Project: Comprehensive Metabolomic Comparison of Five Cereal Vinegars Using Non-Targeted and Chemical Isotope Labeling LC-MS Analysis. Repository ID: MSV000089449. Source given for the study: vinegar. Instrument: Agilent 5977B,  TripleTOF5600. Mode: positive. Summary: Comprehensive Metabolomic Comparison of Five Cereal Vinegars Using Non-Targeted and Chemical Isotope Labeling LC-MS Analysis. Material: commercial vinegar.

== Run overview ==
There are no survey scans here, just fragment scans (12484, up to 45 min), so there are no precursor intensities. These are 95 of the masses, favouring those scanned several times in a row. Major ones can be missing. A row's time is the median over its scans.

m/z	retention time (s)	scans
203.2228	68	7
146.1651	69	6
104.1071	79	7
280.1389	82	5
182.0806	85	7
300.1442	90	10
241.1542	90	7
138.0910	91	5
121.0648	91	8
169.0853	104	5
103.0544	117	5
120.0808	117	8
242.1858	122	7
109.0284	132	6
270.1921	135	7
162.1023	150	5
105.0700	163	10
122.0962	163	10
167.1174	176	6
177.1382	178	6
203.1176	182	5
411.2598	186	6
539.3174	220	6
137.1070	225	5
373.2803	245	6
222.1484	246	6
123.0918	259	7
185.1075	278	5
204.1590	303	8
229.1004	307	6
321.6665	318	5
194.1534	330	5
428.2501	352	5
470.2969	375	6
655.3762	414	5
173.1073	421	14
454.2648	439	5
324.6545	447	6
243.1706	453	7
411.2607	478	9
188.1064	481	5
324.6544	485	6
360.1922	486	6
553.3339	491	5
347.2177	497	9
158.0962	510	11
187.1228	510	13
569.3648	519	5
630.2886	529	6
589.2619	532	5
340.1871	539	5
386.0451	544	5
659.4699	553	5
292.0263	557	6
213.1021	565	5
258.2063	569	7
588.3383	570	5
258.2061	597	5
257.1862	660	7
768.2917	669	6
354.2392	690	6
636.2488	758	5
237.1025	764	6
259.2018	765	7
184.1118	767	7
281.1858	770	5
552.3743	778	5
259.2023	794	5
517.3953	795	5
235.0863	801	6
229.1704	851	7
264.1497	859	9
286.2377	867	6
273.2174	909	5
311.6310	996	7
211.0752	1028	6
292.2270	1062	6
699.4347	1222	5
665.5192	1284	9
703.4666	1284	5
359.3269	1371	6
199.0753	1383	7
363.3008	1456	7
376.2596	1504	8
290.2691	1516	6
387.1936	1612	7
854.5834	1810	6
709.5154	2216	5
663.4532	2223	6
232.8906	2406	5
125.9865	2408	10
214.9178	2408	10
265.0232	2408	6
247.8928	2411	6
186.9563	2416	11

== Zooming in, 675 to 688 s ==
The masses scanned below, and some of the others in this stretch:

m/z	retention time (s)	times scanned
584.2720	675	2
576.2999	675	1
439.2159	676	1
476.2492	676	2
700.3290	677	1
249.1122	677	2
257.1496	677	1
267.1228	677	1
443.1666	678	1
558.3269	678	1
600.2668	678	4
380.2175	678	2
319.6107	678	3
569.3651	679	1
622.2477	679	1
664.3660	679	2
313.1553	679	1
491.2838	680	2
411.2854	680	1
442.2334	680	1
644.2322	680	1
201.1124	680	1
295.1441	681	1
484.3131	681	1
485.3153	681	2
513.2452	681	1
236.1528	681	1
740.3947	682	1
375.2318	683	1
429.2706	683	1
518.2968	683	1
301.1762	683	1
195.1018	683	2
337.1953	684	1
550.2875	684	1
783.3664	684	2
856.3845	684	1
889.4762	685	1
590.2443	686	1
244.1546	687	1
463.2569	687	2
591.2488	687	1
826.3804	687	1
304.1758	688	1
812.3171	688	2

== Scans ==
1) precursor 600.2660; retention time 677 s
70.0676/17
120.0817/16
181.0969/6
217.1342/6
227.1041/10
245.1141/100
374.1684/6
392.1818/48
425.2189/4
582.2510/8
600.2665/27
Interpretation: C29H38N5O9+; most likely C29H37N5O9 as [M+H]+. No structure assigned.
Peak formulas, by exact mass: m/z 600.2665 precursor; m/z 392.1818 C19H26N3O6+; m/z 245.1141 C10H17N2O5+; m/z 227.1041 C10H15N2O4+; m/z 217.1342 C13H17N2O+; m/z 181.0969 C9H13N2O2+; m/z 120.0817 C8H10N+
Possible structures for C29H37N5O9 [M+H]+ (probability): O=C(O)CCC(NC(=O)C1CCCN1C(=O)C(Cc1ccccc1)NC(=O)C1CCCN1C(=O)C1CCC(=O)N1)C(=O)O (in silico), p=0.15; not listed, p=0.85

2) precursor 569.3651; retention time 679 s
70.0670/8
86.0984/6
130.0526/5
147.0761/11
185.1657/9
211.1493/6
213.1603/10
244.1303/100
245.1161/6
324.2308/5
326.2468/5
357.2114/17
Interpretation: C27H49N6O7+; most likely C27H48N6O7 as [M+H]+. No structure assigned. Likely class: Polypeptides.
Peak formulas, by exact mass: m/z 326.2468 C22H32NO+; m/z 244.1303 C10H18N3O4+; m/z 213.1603 C11H21N2O2+; m/z 211.1493 C16H19+; m/z 185.1657 C10H21N2O+; m/z 147.0761 C5H11N2O3+

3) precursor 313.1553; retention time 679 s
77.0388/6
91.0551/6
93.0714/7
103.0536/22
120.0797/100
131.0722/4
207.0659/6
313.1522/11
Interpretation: Phe-Phe, NC(Cc1ccccc1)C(=O)NC(Cc1ccccc1)C(=O)O or a close isomer (C18H20N2O3, [M+H]+). Likely class: Carboxylic acids and derivatives.
Peak formulas, by exact mass: m/z 313.1522 precursor; m/z 120.0797 C8H10N+; m/z 103.0536 C8H7+; m/z 91.0551 C7H7+; m/z 77.0388 C6H5+
Possible structures for C18H20N2O3 [M+H]+ (probability): Phe-Phe, NC(Cc1ccccc1)C(=O)NC(Cc1ccccc1)C(=O)O, p=0.46; not listed, p=0.54

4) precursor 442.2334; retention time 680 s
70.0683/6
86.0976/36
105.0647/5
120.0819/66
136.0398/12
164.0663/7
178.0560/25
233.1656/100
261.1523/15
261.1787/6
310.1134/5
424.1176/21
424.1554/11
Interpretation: Ion formula probably C24H32N3O5+.
Peak formulas, by exact mass: m/z 261.1523 C19H19N+•; m/z 233.1656 C14H21N2O+; m/z 164.0663 C4H10N3O4+; m/z 136.0398 C7H6NO2+; m/z 120.0819 C8H10N+; m/z 105.0647 C3H9N2O2+; m/z 86.0976 C5H12N+
Possible structures for C24H31N3O5 [M+H]+ (probability): Phe-Leu-Tyr, CC(C)CC(NC(=O)C(N)Cc1ccccc1)C(=O)NC(Cc1ccc(O)cc1)C(=O)O, p=0.30; Ile-Phe-Tyr, CCC(C)C(N)C(=O)NC(Cc1ccccc1)C(=O)NC(Cc1ccc(O)cc1)C(=O)O, p=0.12; Leu-Phe-Tyr, CC(C)CC(N)C(=O)NC(Cc1ccccc1)C(=O)NC(Cc1ccc(O)cc1)C(=O)O, p=0.11; Phe-Ile-Tyr, CCC(C)C(NC(=O)C(N)Cc1ccccc1)C(=O)NC(Cc1ccc(O)cc1)C(=O)O, p=0.09; not listed, p=0.38

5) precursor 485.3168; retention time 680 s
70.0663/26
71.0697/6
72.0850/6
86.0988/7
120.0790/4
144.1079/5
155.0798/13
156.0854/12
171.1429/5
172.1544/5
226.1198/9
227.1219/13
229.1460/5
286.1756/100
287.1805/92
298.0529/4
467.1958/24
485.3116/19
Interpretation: C23H42N5O6+; most likely C23H41N5O6 as [M+H]+. No structure assigned. What was isolated is the M+1 isotope of that ion.

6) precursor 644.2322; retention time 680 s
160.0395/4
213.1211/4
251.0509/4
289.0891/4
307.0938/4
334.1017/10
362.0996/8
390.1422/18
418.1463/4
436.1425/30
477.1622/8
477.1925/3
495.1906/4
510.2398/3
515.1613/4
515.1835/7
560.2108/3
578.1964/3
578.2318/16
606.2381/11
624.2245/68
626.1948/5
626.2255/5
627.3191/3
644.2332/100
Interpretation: Elutes with scan 1, and together they fit one molecule, C29H37N5O9, as [M+H]+ there and [M+2Na-H]+ here. Without that clue: Level 4: C35H27F2N9O2 | [M+H]+.
Peak formulas, by exact mass: m/z 644.2332 precursor; m/z 626.2255 C35H26F2N9O+ (H2O lost); m/z 624.2245 C35H27FN9O2+ (HF lost); m/z 606.2381 C35H28N9O2+ (F2 lost); m/z 578.2318 C35H28N7O2+ (F2N2 lost); m/z 560.2108 C31H24F2N9+ (C4H4O2 lost); m/z 160.0395 C9H6NO2+

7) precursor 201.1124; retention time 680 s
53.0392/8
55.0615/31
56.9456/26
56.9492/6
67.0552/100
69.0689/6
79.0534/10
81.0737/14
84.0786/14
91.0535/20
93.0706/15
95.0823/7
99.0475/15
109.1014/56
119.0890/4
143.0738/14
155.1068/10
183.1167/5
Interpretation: Ion formula C10H17O4+; adduct and structure open.
Peak formulas, by exact mass: m/z 155.1068 C9H15O2+ (CH2O2 lost); m/z 109.1014 C8H13+ (C2H4O4 lost); m/z 93.0706 C7H9+; m/z 91.0535 C7H7+; m/z 79.0534 C6H7+; m/z 69.0689 C5H9+; m/z 67.0552 C5H7+; m/z 53.0392 C4H5+

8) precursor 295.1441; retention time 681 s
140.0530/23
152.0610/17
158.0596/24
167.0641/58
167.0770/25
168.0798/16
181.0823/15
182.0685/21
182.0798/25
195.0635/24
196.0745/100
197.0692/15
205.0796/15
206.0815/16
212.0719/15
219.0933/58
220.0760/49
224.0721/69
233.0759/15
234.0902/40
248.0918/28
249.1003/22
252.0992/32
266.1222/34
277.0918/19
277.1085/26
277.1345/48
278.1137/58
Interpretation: Losses from the precursor: H2O to 277.1345.

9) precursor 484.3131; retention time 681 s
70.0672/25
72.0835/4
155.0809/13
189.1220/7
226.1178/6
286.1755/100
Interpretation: C23H42N5O6+; most likely C23H41N5O6 as [M+H]+. No structure assigned.
Peak formulas, by exact mass: m/z 286.1755 C13H24N3O4+; m/z 226.1178 C10H16N3O3+; m/z 155.0809 C7H11N2O2+

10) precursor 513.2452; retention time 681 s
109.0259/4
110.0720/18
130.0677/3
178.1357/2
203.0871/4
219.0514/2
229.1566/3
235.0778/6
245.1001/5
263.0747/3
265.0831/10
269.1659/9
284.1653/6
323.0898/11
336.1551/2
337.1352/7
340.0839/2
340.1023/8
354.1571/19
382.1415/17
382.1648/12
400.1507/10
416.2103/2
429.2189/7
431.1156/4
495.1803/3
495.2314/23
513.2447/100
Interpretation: Unknown.

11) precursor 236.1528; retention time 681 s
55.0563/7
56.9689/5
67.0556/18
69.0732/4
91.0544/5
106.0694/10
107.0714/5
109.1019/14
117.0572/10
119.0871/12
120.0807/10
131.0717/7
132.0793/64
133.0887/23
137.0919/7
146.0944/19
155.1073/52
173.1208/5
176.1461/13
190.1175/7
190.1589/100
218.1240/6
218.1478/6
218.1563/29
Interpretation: Not annotated.

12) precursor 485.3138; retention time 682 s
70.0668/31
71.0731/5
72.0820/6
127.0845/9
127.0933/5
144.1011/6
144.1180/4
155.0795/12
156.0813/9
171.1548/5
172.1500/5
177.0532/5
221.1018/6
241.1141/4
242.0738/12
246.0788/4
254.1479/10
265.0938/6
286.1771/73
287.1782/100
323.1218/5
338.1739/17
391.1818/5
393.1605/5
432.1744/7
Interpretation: Ion formula probably C23H42N5O6+. What was isolated is the M+1 isotope of that ion.

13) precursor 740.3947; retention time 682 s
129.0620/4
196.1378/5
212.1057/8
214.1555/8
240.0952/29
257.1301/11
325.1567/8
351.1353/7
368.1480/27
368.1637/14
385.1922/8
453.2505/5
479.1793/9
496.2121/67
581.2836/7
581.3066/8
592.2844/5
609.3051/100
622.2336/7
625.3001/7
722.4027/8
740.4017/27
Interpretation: Ion formula probably C35H55N7NaO9+.

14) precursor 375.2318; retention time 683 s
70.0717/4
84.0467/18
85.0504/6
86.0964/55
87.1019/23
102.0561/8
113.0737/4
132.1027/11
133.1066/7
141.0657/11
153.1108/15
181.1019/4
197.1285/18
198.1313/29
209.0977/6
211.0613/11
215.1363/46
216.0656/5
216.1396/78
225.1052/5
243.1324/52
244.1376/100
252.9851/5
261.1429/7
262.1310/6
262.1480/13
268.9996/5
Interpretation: Ion formula probably C17H32N3O6+. What was isolated is the M+1 isotope of that ion.

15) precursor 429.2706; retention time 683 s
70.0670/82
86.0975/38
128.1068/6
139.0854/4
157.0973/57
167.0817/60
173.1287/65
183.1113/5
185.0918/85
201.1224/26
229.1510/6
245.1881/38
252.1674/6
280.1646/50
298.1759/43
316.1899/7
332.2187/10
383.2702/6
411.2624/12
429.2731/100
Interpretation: C20H37N4O6+; most likely C20H36N4O6 as [M+H]+. No structure assigned. Likely class: Polypeptides.
Peak formulas, by exact mass: m/z 429.2731 precursor; m/z 411.2624 C20H35N4O5+ (H2O lost); m/z 332.2187 C15H30N3O5+ (C5H7NO lost); m/z 316.1899 C19H26NO3+; m/z 298.1759 C14H24N3O4+; m/z 280.1646 C14H22N3O3+; m/z 245.1881 C15H23N3+•; m/z 201.1224 C9H17N2O3+; m/z 185.0918 C8H13N2O3+; m/z 173.1287 C8H17N2O2+; m/z 167.0817 C8H11N2O2+; m/z 157.0973 C7H13N2O2+; m/z 139.0854 C7H11N2O+; m/z 128.1068 C7H14NO+; m/z 86.0975 C5H12N+

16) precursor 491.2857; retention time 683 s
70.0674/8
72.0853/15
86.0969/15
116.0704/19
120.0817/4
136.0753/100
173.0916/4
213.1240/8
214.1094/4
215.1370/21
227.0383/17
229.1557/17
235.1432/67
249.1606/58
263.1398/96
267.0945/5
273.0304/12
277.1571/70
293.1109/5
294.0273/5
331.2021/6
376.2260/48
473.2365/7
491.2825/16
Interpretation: Ion formula probably C25H39N4O6+.
Peak formulas, by exact mass: m/z 491.2825 precursor; m/z 331.2021 C19H27N2O3+; m/z 263.1398 C14H19N2O3+; m/z 249.1606 C14H21N2O2+; m/z 235.1432 C13H19N2O2+; m/z 229.1557 C11H21N2O3+; m/z 213.1240 C10H17N2O3+; m/z 173.0916 C7H13N2O3+; m/z 136.0753 C8H10NO+; m/z 120.0817 C8H10N+; m/z 116.0704 C5H10NO2+; m/z 86.0969 C5H12N+
Possible structures for C25H38N4O6 [M+H]+ (probability): tyrosyl-l-valyl-l-prolyl-l-leucine, CC(C)CC(NC(=O)C1CCCN1C(=O)C(NC(=O)C(N)Cc1ccc(O)cc1)C(C)C)C(=O)O, p=0.06; CC(C)CC(N)C(=O)NC(Cc1ccc(O)cc1)C(=O)NC(C(=O)N1CCCC1C(=O)O)C(C)C (in silico), p=0.03; CC(C)CC(NC(=O)C(Cc1ccc(O)cc1)NC(=O)C(N)C(C)C)C(=O)N1CCCC1C(=O)O (in silico), p=0.03; not listed, p=0.88

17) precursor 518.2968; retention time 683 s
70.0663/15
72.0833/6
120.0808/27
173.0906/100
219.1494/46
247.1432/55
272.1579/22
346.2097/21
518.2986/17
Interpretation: C26H40N5O6+; most likely C26H39N5O6 as [M+H]+. No structure assigned.
Peak formulas, by exact mass: m/z 518.2986 precursor; m/z 346.2097 C14H28N5O5+; m/z 272.1579 C7H22N5O6+; m/z 247.1432 C14H19N2O2+; m/z 219.1494 C13H19N2O+; m/z 120.0808 C8H10N+; m/z 70.0663 C4H8N+
Possible structures for C26H39N5O6 [M+H]+ (probability): CC(C)C(NC(=O)C(N)Cc1ccccc1)C(=O)NC(C(=O)N1CCCC1C(=O)NCC(=O)O)C(C)C (in silico), p=0.15; not listed, p=0.85

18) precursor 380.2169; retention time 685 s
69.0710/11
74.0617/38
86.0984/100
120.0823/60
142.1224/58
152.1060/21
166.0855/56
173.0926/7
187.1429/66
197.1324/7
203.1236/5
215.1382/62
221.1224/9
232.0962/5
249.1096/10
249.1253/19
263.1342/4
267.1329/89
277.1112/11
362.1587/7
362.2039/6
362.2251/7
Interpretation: Ion formula C19H30N3O5+; adduct and structure open.
Peak formulas, by exact mass: m/z 267.1329 C13H19N2O4+; m/z 249.1253 C13H17N2O3+; m/z 232.0962 C13H14NO3+; m/z 215.1382 C10H19N2O3+; m/z 197.1324 C15H17+; m/z 187.1429 C9H19N2O2+; m/z 173.0926 C7H13N2O3+; m/z 166.0855 C9H12NO2+; m/z 152.1060 C9H14NO+; m/z 142.1224 C8H16NO+; m/z 69.0710 C5H9+

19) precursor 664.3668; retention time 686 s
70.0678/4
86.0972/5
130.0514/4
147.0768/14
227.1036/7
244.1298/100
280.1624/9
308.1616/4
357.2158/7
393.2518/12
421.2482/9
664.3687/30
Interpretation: C31H50N7O9+; most likely C31H49N7O9 as [M+H]+. No structure assigned.
Peak formulas, by exact mass: m/z 664.3687 precursor; m/z 421.2482 C26H33N2O3+; m/z 280.1624 C9H22N5O5+; m/z 147.0768 C5H11N2O3+; m/z 86.0972 C5H12N+

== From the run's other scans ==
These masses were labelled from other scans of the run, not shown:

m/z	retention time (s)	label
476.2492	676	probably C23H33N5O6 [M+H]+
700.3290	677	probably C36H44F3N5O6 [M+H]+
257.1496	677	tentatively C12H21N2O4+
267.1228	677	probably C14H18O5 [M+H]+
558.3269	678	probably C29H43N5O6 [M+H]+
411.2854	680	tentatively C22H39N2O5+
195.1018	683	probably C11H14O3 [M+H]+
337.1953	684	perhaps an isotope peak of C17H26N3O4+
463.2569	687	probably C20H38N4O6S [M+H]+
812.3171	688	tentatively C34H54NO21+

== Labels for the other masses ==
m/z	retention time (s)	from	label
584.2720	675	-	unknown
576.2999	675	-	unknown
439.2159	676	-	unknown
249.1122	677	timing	probably [M+H-H2O]+ of the molecule that gives 267.1228 (C14H18O5)
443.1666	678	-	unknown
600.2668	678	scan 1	probably C29H37N5O9 [M+H]+
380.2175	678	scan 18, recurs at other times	C19H30N3O5+ (perhaps background, or a peak's tail)
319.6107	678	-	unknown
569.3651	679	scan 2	probably C27H48N6O7 [M+H]+
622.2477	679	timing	probably [M+Na]+ of the molecule that gives 600.2668 (C29H37N5O9)
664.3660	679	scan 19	probably C31H49N7O9 [M+H]+
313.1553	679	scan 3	Phe-Phe or an isomer, C18H20N2O3 [M+H]+
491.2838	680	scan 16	tentatively C25H39N4O6+
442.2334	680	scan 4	tentatively C24H32N3O5+
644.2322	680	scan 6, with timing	probably C35H27F2N9O2 [M+H]+, though it may just be [M+2Na-H]+ of the molecule that gives 600.2668 (C29H37N5O9)
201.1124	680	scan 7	C10H17O4+
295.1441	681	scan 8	unknown
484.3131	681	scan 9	probably C23H41N5O6 [M+H]+
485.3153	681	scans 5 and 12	perhaps an isotope peak of C23H42N5O6+
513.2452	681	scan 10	unknown
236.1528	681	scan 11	unknown
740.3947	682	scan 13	tentatively C35H55N7NaO9+
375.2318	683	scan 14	perhaps an isotope peak of C17H32N3O6+
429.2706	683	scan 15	probably C20H36N4O6 [M+H]+
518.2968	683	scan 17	probably C26H39N5O6 [M+H]+
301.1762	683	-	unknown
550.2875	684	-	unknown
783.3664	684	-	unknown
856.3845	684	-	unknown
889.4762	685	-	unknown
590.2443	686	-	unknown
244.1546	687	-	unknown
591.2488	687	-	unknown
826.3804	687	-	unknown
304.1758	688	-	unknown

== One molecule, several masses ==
- At 677 s, 2 masses probably come from one molecule, C14H18O5: 267.1228 [M+H]+ and 249.1122 [M+H-H2O]+.
- At 678 s, 2 masses probably come from one molecule, C29H37N5O9: 600.2668 [M+H]+ and 622.2477 [M+Na]+.